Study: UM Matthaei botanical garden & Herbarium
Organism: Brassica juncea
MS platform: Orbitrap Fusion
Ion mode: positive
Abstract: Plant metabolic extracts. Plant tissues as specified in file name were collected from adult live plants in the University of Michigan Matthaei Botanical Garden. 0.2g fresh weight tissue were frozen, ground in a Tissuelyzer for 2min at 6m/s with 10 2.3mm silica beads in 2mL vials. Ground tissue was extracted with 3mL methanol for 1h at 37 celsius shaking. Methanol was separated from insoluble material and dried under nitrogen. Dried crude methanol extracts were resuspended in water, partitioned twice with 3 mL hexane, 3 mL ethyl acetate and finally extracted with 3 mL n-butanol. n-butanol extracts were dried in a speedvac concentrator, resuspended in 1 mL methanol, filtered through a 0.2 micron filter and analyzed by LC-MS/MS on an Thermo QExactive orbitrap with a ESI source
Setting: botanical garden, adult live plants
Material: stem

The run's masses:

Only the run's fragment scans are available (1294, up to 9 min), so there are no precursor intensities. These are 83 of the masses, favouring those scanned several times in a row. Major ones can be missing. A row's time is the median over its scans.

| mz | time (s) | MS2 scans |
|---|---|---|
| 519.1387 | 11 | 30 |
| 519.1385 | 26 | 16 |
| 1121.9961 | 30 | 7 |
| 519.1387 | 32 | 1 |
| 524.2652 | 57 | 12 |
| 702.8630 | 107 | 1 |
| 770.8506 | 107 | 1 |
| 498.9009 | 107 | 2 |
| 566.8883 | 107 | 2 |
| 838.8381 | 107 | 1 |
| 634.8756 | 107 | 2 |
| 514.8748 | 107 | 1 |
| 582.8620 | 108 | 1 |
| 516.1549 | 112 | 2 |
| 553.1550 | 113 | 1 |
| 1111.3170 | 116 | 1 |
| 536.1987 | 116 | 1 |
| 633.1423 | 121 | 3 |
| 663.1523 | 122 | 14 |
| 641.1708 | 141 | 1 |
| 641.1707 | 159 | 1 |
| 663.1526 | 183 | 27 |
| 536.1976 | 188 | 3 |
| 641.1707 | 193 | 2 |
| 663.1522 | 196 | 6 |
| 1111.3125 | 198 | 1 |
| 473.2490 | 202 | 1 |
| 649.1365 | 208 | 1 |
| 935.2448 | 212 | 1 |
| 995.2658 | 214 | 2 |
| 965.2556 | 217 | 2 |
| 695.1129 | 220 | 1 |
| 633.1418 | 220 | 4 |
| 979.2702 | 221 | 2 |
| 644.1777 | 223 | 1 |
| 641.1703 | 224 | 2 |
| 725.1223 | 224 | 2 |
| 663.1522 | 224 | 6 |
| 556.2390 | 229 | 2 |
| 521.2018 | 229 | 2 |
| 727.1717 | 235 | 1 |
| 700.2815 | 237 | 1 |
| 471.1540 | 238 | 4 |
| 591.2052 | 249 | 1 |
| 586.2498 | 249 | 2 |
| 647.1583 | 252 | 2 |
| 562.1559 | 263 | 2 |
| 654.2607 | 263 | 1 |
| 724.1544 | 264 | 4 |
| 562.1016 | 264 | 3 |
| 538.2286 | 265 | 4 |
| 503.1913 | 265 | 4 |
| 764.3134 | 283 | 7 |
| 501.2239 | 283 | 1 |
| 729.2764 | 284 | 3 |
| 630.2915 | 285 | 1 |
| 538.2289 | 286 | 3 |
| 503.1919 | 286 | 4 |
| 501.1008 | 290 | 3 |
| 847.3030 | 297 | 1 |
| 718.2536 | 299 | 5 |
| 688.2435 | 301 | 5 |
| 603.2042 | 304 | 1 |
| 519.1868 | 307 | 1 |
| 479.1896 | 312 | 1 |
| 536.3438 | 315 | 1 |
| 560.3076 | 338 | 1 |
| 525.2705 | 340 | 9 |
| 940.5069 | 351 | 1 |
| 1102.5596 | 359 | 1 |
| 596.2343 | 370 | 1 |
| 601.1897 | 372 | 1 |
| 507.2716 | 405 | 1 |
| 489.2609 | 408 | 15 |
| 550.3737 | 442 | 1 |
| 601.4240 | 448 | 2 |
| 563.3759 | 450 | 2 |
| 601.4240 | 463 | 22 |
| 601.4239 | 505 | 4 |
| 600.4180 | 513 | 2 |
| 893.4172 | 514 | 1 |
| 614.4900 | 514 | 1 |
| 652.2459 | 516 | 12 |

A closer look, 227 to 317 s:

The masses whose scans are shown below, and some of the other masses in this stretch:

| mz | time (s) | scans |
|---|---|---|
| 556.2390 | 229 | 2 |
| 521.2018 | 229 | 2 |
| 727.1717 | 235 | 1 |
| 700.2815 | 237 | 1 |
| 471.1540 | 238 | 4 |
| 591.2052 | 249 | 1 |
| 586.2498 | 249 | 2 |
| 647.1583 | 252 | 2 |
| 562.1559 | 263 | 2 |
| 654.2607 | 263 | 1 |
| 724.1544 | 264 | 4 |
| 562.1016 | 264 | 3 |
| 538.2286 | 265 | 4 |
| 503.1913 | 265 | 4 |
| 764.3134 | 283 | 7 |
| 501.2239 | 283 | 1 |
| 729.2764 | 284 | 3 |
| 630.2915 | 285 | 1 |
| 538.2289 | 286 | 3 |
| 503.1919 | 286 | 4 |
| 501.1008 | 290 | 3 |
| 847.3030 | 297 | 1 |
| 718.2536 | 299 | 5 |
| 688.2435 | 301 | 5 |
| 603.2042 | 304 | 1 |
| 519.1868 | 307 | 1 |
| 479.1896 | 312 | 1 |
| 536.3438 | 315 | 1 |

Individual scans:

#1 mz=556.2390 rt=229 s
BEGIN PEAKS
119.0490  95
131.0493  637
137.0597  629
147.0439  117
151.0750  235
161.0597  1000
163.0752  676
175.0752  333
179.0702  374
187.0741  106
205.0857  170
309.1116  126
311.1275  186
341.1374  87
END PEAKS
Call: Fragments: 163.0752 C10H11O2+, 161.0597 C10H9O2+. Tentatively COc1cc(C(OC2OC(CO)C(O)C(O)C2O)C(CO)Oc2ccc(C=CCO)cc2OC)ccc1O or a related isomer (C26H34O12, [M+NH4]+). Estimated probability 0.53.

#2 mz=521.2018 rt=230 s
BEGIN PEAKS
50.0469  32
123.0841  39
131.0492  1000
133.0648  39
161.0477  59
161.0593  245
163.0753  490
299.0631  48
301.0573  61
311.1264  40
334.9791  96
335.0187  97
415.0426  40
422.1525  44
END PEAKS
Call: Elutes with scan 1, and the two masses fit one molecule, C26H34O12, as [M+NH4]+ there and [M+H-H2O]+ here. So this ion is probably C26H33O11+.

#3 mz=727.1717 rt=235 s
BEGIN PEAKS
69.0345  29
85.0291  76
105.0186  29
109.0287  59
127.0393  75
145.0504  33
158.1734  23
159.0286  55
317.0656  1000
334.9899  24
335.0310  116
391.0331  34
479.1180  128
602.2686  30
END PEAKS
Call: Fragments: 479.1180 C22H23O12+, 317.0656 C16H13O7+, 159.0286 C6H7O5+, 127.0393 C6H7O3+, 109.0287 C6H5O2+, 85.0291 C4H5O2+. Likely formula C31H34O20 ([M+H]+, ion C31H35O20+). Estimated probability 0.96. Class: Flavonoids.

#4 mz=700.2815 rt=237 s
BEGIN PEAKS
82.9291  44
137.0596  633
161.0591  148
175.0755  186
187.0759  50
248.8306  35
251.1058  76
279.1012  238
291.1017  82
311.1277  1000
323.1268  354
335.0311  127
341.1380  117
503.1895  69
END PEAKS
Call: Assigned ions: 323.1268 C20H19O4+, 311.1277 C19H19O4+, 279.1012 C18H15O3+, 175.0755 C11H11O2+, 161.0591 C10H9O2+, 137.0596 C8H9O2+. Tentatively COc1cc(C2Oc3c(OC)cc(C=CCOC4OC(CO)C(O)C(O)C4O)cc3C2CO)ccc1OC1OC(CO)C(O)C(O)C1O or a related isomer (C32H42O16, [M+NH4]+). Estimated probability 0.53. Class: 2-arylbenzofuran flavonoids.

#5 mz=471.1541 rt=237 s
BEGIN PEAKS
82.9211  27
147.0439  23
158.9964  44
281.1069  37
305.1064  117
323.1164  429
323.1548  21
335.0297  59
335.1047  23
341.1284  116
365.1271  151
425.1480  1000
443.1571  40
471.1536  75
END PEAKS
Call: Mass differences fit CH2O2 to 425.1480. Candidate ion formulas, none certain: C18H31O12S+ 0.28; C19H27N4O8S+ 0.15. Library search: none.

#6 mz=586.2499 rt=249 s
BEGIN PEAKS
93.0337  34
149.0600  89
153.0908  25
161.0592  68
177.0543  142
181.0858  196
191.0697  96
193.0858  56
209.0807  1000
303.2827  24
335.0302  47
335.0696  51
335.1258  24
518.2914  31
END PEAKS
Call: Fragment formulas: 209.0807 C11H13O4+, 191.0697 C11H11O3+, 181.0858 C10H13O3+, 177.0543 C10H9O3+, 161.0592 C10H9O2+, 149.0600 C9H9O2+. Tentatively Citrusin B, COc1cc(C(O)C(CO)Oc2c(OC)cc(C=CCO)cc2OC)ccc1OC1OC(CO)C(O)C(O)C1O or a related isomer (C27H36O13, [M+NH4]+). Estimated probability 0.52.
Possible structures for C27H36O13 [M+NH4]+ (probability): 0.30 Citrusin B, COc1cc(C(O)C(CO)Oc2c(OC)cc(C=CCO)cc2OC)ccc1OC1OC(CO)C(O)C(O)C1O; 0.11 Guaiacylglycerol beta-sinapyl ether 7-O-glucoside, COc1cc(C(OC2OC(CO)C(O)C(O)C2O)C(CO)Oc2c(OC)cc(C=CCO)cc2OC)ccc1O; 0.03 COc1cc(C(O)C(CO)Oc2c(OC)cc(C=CCOC3OC(CO)C(O)C(O)C3O)cc2OC)ccc1O; 0.56 something else

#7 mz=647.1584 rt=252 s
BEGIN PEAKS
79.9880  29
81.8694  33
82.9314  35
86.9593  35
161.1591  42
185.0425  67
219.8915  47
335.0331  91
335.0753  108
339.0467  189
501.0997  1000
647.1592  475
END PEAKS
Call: Assigned product ions: 501.0997 C22H22NaO12+, 339.0467 C16H12NaO7+, 185.0425 C6H10NaO5+. Ion formula C28H32NaO16+; adduct and structure open. Estimated probability 1.00.

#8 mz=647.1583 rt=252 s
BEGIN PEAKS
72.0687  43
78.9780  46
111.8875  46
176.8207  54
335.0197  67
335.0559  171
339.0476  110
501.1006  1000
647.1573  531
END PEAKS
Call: Assigned ions: 339.0476 C16H12NaO7+, 335.0559 C19H11O6+. Ion formula C28H32NaO16+; adduct and structure open. Estimated probability 0.99.
Possible structures for C28H32O16 [M+Na]+ (probability): 0.20 COc1ccc(-c2oc3cc(OC4OC(CO)C(O)C(O)C4OC4OC(C)C(O)C(O)C4O)cc(O)c3c(=O)c2O)cc1O; 0.04 COc1cc(-c2oc3cc(O)cc(O)c3c(=O)c2OCC2OC(OC3OC(C)C(O)C(O)C3O)C(O)C(O)C2O)ccc1O; 0.76 something else

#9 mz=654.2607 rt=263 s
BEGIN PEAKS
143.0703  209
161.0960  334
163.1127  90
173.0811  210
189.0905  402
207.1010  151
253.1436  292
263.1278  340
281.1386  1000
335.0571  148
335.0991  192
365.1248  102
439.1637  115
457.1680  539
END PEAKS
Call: Fragment formulas: 281.1386 C15H21O5+, 189.0905 C12H13O2+. Likely formula C27H40O17 ([M+NH4]+, ion C27H44NO17+). Estimated probability 0.95.

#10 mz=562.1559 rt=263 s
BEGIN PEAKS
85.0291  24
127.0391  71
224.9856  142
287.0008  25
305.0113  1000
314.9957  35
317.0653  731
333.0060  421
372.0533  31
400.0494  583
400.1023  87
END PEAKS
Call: Assigned product ions: 400.1023 C20H18NO8+, 400.0494 C15H14NO12+, 317.0653 C16H13O7+, 127.0391 C6H7O3+. Best ion formula, uncertain: C26H28NO13+. Estimated probability 0.53.

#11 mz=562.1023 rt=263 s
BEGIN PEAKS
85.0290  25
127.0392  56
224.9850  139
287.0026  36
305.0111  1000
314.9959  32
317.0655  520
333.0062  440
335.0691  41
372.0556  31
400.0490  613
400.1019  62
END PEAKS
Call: Mass differences fit C6H10O5 to 400.0490. Candidate ion formulas, none certain: C25H24NO12S+ 0.67. Assuming C25H24NO12S+: assigned product ions: 400.0490 C19H14NO7S+, 333.0062 C15H9O7S+, 317.0655 C16H13O7+, 305.0111 C14H9O6S+, 224.9850 C9H5O5S+, 127.0392 C6H7O3+. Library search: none.

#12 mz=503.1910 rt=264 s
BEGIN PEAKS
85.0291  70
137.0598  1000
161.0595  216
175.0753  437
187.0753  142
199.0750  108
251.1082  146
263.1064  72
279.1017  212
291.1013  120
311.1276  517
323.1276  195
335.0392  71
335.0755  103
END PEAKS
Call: Peaks explained: 311.1276 C19H19O4+, 175.0753 C11H11O2+, 161.0595 C10H9O2+, 137.0598 C8H9O2+. Ion formula C26H31O10+; adduct and structure open. Estimated probability 1.00.

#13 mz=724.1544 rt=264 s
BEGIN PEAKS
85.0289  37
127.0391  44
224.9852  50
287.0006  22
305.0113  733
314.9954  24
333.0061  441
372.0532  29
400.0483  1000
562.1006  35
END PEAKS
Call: Mass differences fit C12H20O10 to 400.0483. Candidate ion formulas, none certain: C25H35NNaO22+ 0.26. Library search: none.

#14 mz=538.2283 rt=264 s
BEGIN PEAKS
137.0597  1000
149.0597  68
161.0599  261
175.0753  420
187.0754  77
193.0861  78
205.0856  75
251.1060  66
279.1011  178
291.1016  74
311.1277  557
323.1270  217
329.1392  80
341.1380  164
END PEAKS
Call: Assigned product ions: 311.1277 C19H19O4+, 175.0753 C11H11O2+, 137.0597 C8H9O2+. Tentatively COc1cc(C2Oc3c(OC)cc(C=CCO)cc3C2COC2OC(CO)C(O)C(O)C2O)ccc1O or a related isomer (C26H32O11, [M+NH4]+). Estimated probability 0.51. Class: 2-arylbenzofuran flavonoids.

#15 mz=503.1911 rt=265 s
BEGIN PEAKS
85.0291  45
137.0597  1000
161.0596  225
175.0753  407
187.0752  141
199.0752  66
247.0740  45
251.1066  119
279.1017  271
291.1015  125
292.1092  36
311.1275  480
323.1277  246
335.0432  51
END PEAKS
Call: Elutes with scan 14, and together they fit one molecule, C26H32O11, as [M+NH4]+ there and [M+H-H2O]+ here. That would make the ion C26H31O10+.

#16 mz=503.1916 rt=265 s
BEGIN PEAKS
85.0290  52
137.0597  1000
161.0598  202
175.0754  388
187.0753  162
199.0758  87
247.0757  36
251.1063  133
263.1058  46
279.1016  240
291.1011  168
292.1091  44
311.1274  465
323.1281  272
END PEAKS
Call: Elutes with scan 14, and the two masses fit one molecule, C26H32O11, as [M+NH4]+ there and [M+H-H2O]+ here. The ion is then C26H31O10+.

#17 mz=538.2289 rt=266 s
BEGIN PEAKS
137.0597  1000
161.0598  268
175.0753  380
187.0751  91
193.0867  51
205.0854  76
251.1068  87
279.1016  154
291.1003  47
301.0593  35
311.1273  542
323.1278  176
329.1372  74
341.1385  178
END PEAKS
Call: Assigned ions: 341.1385 C20H21O5+, 311.1273 C19H19O4+, 279.1016 C18H15O3+, 175.0753 C11H11O2+, 161.0598 C10H9O2+, 137.0597 C8H9O2+. C26H32O11, [M+NH4]+: Dehydrodiconiferyl alcohol 4-O-beta-D-glucopyranoside or an isomer (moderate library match). COc1cc(C2Oc3c(OC)cc(C=CCO)cc3C2CO)ccc1OC1OC(CO)C(O)C(O)C1O. (Phenylpropanoids and polyketides / 2-arylbenzofuran flavonoids)

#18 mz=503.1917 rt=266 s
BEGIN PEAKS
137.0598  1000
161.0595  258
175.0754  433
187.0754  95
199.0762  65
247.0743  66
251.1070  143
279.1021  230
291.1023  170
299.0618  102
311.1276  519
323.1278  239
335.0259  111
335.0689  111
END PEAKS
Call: Elutes with scan 14, and together they fit one molecule, C26H32O11, as [M+NH4]+ there and [M+H-H2O]+ here. That would make the ion C26H31O10+.

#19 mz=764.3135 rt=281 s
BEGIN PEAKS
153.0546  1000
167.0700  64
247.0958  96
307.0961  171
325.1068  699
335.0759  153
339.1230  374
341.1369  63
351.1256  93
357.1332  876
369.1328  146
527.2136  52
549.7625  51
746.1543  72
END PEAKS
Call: Fragments: 357.1332 C20H21O6+, 339.1230 C20H19O5+, 325.1068 C19H17O5+, 153.0546 C8H9O3+. Likely formula C37H46O16 ([M+NH4]+, ion C37H50NO16+). Estimated probability 0.96. Class: 2-arylbenzofuran flavonoids.
Possible structures for C37H46O16 [M+NH4]+ (probability): 0.12 COc1cc(C(O)C(CO)Oc2c(OC)cc(C3Oc4c(OC)cc(C=CCO)cc4C3COC3OC(CO)C(O)C(O)C3O)cc2OC)ccc1O; 0.03 COc1cc(C(O)C(CO)Oc2c(OC)cc(C3Oc4c(OC)cc(C=CCO)cc4C3CO)cc2OC)ccc1OC1OC(CO)C(O)C(O)C1O (in silico); 0.85 something else

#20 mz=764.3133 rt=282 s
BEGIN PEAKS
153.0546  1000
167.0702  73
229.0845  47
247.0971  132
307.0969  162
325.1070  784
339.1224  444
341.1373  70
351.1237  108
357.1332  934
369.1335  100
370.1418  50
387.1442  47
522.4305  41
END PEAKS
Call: Fragments: 357.1332 C20H21O6+, 339.1224 C20H19O5+, 325.1070 C19H17O5+, 307.0969 C19H15O4+, 247.0971 C14H15O4+, 153.0546 C8H9O3+. Likely formula C37H46O16 ([M+NH4]+, ion C37H50NO16+). Estimated probability 0.98. Class: 2-arylbenzofuran flavonoids.
Possible structures for C37H46O16 [M+NH4]+ (probability): 0.13 COc1cc(C(O)C(CO)Oc2c(OC)cc(C3Oc4c(OC)cc(C=CCO)cc4C3COC3OC(CO)C(O)C(O)C3O)cc2OC)ccc1O; 0.03 COc1cc(C(O)C(CO)Oc2c(OC)cc(C3Oc4c(OC)cc(C=CCO)cc4C3CO)cc2OC)ccc1OC1OC(CO)C(O)C(O)C1O (in silico); 0.84 something else

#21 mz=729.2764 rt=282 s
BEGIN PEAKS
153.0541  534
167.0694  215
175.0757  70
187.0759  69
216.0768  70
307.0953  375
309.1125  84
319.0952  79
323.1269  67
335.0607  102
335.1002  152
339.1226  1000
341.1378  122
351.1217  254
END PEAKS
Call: Appears at about the same time as scan 19, and together they fit one molecule, C37H46O16, as [M+NH4]+ there and [M+H-H2O]+ here. So this ion is probably C37H45O15+.

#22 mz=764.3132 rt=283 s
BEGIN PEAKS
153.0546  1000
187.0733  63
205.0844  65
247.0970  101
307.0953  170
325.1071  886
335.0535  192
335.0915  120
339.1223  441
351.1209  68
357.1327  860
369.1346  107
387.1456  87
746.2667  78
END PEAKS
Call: Assigned product ions: 357.1327 C20H21O6+, 325.1071 C19H17O5+, 153.0546 C8H9O3+. Likely formula C37H46O16 ([M+NH4]+, ion C37H50NO16+). Estimated probability 0.96. Class: 2-arylbenzofuran flavonoids.
Possible structures for C37H46O16 [M+NH4]+ (probability): 0.12 COc1cc(C(O)C(CO)Oc2c(OC)cc(C3Oc4c(OC)cc(C=CCO)cc4C3COC3OC(CO)C(O)C(O)C3O)cc2OC)ccc1O; 0.03 COc1cc(C(O)C(CO)Oc2c(OC)cc(C3Oc4c(OC)cc(C=CCO)cc4C3CO)cc2OC)ccc1OC1OC(CO)C(O)C(O)C1O (in silico); 0.85 something else

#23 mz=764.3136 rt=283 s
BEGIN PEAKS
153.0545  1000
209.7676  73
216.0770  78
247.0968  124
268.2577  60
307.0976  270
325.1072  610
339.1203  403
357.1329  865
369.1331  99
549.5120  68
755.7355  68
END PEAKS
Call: Likely formula C37H46O16 ([M+NH4]+, ion C37H50NO16+). Estimated probability 0.96. Class: 2-arylbenzofuran flavonoids.
Possible structures for C37H46O16 [M+NH4]+ (probability): 0.12 COc1cc(C(O)C(CO)Oc2c(OC)cc(C3Oc4c(OC)cc(C=CCO)cc4C3COC3OC(CO)C(O)C(O)C3O)cc2OC)ccc1O; 0.03 COc1cc(C(O)C(CO)Oc2c(OC)cc(C3Oc4c(OC)cc(C=CCO)cc4C3CO)cc2OC)ccc1OC1OC(CO)C(O)C(O)C1O (in silico); 0.85 something else

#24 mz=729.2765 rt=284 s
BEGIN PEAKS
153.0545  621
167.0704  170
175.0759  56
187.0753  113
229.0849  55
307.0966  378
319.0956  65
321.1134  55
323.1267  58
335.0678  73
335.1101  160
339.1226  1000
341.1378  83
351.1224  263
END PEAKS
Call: Elutes with scan 19, and together they fit one molecule, C37H46O16, as [M+NH4]+ there and [M+H-H2O]+ here. So this ion is probably C37H45O15+.

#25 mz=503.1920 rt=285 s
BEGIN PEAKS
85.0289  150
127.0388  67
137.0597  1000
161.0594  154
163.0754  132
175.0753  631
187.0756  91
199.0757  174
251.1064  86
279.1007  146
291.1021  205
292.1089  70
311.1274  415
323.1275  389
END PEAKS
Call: Assigned ions: 323.1275 C20H19O4+, 311.1274 C19H19O4+, 291.1021 C19H15O3+, 199.0757 C13H11O2+, 175.0753 C11H11O2+, 137.0597 C8H9O2+. Ion formula C26H31O10+; adduct and structure open. Estimated probability 1.00.

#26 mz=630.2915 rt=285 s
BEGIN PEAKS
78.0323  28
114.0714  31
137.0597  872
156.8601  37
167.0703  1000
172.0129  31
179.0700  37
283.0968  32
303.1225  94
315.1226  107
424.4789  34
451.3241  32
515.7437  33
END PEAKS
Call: Assigned product ions: 315.1226 C18H19O5+, 167.0703 C9H11O3+, 137.0597 C8H9O2+. Best ion formula, uncertain: C33H44NO11+. Estimated probability 0.73.

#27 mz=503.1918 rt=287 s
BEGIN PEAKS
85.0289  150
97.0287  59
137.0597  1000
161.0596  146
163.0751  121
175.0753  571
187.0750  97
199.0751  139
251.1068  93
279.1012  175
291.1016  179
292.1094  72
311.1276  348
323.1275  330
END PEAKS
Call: Ion formula C26H31O10+; adduct and structure open. Estimated probability 1.00.

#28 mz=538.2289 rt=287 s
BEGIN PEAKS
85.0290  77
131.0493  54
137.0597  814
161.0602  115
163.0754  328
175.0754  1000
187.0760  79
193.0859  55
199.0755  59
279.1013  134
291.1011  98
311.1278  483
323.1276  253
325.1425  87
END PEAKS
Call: Assigned ions: 311.1278 C19H19O4+, 175.0754 C11H11O2+, 137.0597 C8H9O2+. Tentatively COc1cc(C2Oc3c(OC)cc(C=CCO)cc3C2COC2OC(CO)C(O)C(O)C2O)ccc1O or a related isomer (C26H32O11, [M+NH4]+). Estimated probability 0.52. Class: 2-arylbenzofuran flavonoids.

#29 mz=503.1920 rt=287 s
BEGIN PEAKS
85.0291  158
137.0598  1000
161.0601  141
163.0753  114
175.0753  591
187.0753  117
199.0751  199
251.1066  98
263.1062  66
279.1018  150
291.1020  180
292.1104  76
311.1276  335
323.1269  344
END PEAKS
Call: Appears at about the same time as scan 28, and the two masses fit one molecule, C26H32O11, as [M+NH4]+ there and [M+H-H2O]+ here. That would make the ion C26H31O10+.

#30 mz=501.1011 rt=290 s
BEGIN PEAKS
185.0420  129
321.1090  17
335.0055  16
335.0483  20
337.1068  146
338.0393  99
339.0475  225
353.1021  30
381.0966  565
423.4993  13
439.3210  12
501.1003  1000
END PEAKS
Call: Mass differences fit C6H10O5 to 339.0475. Assigned product ions: 353.1021 C20H17O6+, 339.0475 C16H12NaO7+, 337.1068 C20H17O5+, 185.0420 C6H10NaO5+. Likely formula C22H22O12 ([M+Na]+, ion C22H22NaO12+). Estimated probability 0.98. Class: Flavonoids.
Possible structures for C22H22O12 [M+Na]+ (probability): 0.20 Rhamnetin 3-galactoside, COc1cc(O)c2c(=O)c(OC3OC(CO)C(O)C(O)C3O)c(-c3ccc(O)c(O)c3)oc2c1; 0.17 Isorhamnetin-3-O-glucoside, COc1cc(-c2oc3cc(O)cc(O)c3c(=O)c2OC2OC(CO)C(O)C(O)C2O)ccc1O; 0.63 something else

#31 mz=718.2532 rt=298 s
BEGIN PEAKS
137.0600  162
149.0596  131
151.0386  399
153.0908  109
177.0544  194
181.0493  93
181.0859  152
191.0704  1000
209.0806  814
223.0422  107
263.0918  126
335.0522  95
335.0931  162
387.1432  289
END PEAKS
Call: Candidate ion formulas, none certain: C29H45NNaO18+ 0.44; C31H44NO18+ 0.14. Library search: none.

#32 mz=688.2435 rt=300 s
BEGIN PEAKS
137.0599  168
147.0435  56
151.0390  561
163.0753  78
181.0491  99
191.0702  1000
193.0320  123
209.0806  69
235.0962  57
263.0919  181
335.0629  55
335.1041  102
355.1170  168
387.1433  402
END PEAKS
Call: Fragment formulas: 263.0919 C14H15O5+, 193.0320 C10H9O2S+, 191.0702 C11H11O3+, 181.0491 C9H9O4+, 151.0390 C8H7O3+, 137.0599 C8H9O2+. Best ion formula, uncertain: C34H42NO12S+. Estimated probability 0.53.

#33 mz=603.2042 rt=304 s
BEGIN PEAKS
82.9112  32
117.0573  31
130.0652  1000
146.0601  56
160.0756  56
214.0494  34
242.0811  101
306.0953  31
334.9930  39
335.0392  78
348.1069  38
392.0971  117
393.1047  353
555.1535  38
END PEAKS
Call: Best ion formula, uncertain: C28H36NaO13+. Another ion of the same compound would help confirm this. Much of the strong signal is not assigned to this ion.

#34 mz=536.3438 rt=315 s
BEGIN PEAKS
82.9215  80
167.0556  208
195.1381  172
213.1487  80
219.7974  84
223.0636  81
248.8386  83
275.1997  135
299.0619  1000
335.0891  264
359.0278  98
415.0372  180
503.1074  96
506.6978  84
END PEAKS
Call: Best ion formula, uncertain: C26H50NO10+. Another ion of the same compound would help confirm this. Much of the strong signal is not assigned to this ion.

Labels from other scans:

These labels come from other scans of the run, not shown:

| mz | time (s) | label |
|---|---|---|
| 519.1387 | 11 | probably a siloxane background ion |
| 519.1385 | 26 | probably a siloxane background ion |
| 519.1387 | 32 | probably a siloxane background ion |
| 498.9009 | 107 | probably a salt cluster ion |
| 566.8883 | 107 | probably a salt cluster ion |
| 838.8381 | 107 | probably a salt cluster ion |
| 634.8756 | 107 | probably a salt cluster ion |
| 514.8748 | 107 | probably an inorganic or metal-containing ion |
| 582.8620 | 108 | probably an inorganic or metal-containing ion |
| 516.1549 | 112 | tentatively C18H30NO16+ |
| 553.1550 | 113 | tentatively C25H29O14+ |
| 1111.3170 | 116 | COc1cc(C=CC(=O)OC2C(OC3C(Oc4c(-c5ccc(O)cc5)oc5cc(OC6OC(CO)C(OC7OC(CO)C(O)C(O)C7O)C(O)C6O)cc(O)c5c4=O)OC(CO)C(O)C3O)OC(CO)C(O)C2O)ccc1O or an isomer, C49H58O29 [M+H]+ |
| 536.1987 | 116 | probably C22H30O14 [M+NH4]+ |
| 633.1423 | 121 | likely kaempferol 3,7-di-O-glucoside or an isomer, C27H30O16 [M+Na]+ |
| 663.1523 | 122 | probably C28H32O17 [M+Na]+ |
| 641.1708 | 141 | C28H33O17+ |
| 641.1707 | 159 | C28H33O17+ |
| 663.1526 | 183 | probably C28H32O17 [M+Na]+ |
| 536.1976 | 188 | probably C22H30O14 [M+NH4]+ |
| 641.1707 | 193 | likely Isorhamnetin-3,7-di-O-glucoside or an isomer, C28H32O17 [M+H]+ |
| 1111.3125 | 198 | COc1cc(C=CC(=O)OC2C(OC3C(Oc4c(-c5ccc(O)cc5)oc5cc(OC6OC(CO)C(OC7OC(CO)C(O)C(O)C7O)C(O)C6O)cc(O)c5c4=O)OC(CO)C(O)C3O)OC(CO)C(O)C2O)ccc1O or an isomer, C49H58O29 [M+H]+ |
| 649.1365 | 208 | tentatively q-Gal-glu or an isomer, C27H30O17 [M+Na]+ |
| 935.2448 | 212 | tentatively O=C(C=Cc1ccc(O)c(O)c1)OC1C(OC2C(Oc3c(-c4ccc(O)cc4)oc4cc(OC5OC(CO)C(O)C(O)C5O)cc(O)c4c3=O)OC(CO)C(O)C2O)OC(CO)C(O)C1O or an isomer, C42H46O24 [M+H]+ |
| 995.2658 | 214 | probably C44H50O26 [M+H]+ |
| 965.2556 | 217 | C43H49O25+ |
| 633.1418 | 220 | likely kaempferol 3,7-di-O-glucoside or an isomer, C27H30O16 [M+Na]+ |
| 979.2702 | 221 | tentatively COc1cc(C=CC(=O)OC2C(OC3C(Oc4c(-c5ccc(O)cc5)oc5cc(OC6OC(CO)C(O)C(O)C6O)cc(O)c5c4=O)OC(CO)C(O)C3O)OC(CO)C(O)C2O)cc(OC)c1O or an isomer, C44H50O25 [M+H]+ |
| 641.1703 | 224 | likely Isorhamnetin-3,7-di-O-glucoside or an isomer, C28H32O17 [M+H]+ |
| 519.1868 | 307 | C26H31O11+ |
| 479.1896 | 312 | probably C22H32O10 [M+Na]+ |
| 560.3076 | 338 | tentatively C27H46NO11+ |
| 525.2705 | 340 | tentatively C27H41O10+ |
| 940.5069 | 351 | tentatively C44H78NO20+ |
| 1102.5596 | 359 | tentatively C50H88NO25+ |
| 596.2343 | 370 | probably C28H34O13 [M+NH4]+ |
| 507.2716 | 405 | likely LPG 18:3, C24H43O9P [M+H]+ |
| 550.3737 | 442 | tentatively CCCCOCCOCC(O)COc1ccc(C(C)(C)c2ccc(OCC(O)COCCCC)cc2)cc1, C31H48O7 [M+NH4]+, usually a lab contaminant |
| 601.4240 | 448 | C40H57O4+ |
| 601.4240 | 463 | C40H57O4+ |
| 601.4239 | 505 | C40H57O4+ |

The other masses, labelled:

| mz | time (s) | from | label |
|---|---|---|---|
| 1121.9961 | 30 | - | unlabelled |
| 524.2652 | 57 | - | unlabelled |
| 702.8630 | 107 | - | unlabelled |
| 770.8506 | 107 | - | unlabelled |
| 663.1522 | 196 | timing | probably [M+Na]+ of the molecule that gives 641.1707 (likely Isorhamnetin-3,7-di-O-glucoside or an isomer) |
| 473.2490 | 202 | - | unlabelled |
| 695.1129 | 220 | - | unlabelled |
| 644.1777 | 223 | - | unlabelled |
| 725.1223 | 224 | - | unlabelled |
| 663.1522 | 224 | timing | probably [M+Na]+ of the molecule that gives 641.1703 (likely Isorhamnetin-3,7-di-O-glucoside or an isomer) |
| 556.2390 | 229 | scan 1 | tentatively COc1cc(C(OC2OC(CO)C(O)C(O)C2O)C(CO)Oc2ccc(C=CCO)cc2OC)ccc1O or an isomer, C26H34O12 [M+NH4]+ |
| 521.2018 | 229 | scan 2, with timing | probably [M+H-H2O]+ of the molecule that gives 556.2390 (C26H34O12) |
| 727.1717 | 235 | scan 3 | probably C31H34O20 [M+H]+ |
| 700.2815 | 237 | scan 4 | tentatively COc1cc(C2Oc3c(OC)cc(C=CCOC4OC(CO)C(O)C(O)C4O)cc3C2CO)ccc1OC1OC(CO)C(O)C(O)C1O or an isomer, C32H42O16 [M+NH4]+ |
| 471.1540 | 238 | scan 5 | unlabelled |
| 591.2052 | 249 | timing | probably [M+Na]+ of the molecule that gives 586.2498 (tentatively Citrusin B or an isomer) |
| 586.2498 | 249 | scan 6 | tentatively Citrusin B or an isomer, C27H36O13 [M+NH4]+ |
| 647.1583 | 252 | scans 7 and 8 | C28H32NaO16+ |
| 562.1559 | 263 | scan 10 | tentatively C26H28NO13+ |
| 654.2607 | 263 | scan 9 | probably C27H40O17 [M+NH4]+ |
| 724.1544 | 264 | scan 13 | unlabelled |
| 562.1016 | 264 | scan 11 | unlabelled |
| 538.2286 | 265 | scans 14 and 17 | tentatively COc1cc(C2Oc3c(OC)cc(C=CCO)cc3C2COC2OC(CO)C(O)C(O)C2O)ccc1O or an isomer, C26H32O11 [M+NH4]+ |
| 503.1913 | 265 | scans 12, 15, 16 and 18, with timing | probably [M+H-H2O]+ of the molecule that gives 538.2286 (C26H32O11) |
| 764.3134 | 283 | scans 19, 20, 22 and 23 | probably C37H46O16 [M+NH4]+ |
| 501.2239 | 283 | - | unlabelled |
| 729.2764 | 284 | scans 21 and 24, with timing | probably [M+H-H2O]+ of the molecule that gives 764.3134 (C37H46O16) |
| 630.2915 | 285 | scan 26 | tentatively C33H44NO11+ |
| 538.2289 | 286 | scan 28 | tentatively COc1cc(C2Oc3c(OC)cc(C=CCO)cc3C2COC2OC(CO)C(O)C(O)C2O)ccc1O or an isomer, C26H32O11 [M+NH4]+ |
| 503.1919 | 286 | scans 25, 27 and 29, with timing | probably [M+H-H2O]+ of the molecule that gives 538.2289 (C26H32O11) |
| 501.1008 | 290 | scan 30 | probably C22H22O12 [M+Na]+ |
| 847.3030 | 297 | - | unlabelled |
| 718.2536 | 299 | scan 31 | unlabelled |
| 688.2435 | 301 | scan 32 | tentatively C34H42NO12S+ |
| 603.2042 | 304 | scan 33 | tentatively C28H36NaO13+ (the spectrum may be mixed) |
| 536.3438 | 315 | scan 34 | tentatively C26H50NO10+ (the spectrum may be mixed) |
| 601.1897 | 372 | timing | probably [M+Na]+ of the molecule that gives 596.2343 (C28H34O13) |
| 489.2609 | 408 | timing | probably [M+H-H2O]+ of the molecule that gives 507.2716 (likely LPG 18:3) |
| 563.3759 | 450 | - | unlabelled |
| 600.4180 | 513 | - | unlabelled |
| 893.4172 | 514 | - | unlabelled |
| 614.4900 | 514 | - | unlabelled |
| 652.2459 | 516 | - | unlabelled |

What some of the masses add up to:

- At 193 s, 2 masses probably come from one molecule, likely Isorhamnetin-3,7-di-O-glucoside or an isomer (C28H32O17): 641.1707 [M+H]+ and 663.1522 [M+Na]+.
- At 224 s, 2 masses probably come from one molecule, likely Isorhamnetin-3,7-di-O-glucoside or an isomer (C28H32O17): 641.1703 [M+H]+ and 663.1522 [M+Na]+.
- At 229 s, 2 masses probably come from one molecule, tentatively COc1cc(C(OC2OC(CO)C(O)C(O)C2O)C(CO)Oc2ccc(C=CCO)cc2OC)ccc1O or an isomer (C26H34O12): 556.2390 [M+NH4]+ and 521.2018 [M+H-H2O]+.
- At 249 s, 2 masses probably come from one molecule, tentatively Citrusin B or an isomer (C27H36O13): 586.2498 [M+NH4]+ and 591.2052 [M+Na]+.
- At 265 s, 2 masses probably come from one molecule, tentatively COc1cc(C2Oc3c(OC)cc(C=CCO)cc3C2COC2OC(CO)C(O)C(O)C2O)ccc1O or an isomer (C26H32O11): 538.2286 [M+NH4]+ and 503.1913 [M+H-H2O]+.
- At 283 s, 2 masses probably come from one molecule, C37H46O16: 764.3134 [M+NH4]+ and 729.2764 [M+H-H2O]+.
- At 286 s, 2 masses probably come from one molecule, tentatively COc1cc(C2Oc3c(OC)cc(C=CCO)cc3C2COC2OC(CO)C(O)C(O)C2O)ccc1O or an isomer (C26H32O11): 538.2289 [M+NH4]+ and 503.1919 [M+H-H2O]+.
- At 370 s, 2 masses probably come from one molecule, C28H34O13: 596.2343 [M+NH4]+ and 601.1897 [M+Na]+.
- At 405 s, 2 masses probably come from one molecule, likely LPG 18:3 (C24H43O9P): 507.2716 [M+H]+ and 489.2609 [M+H-H2O]+.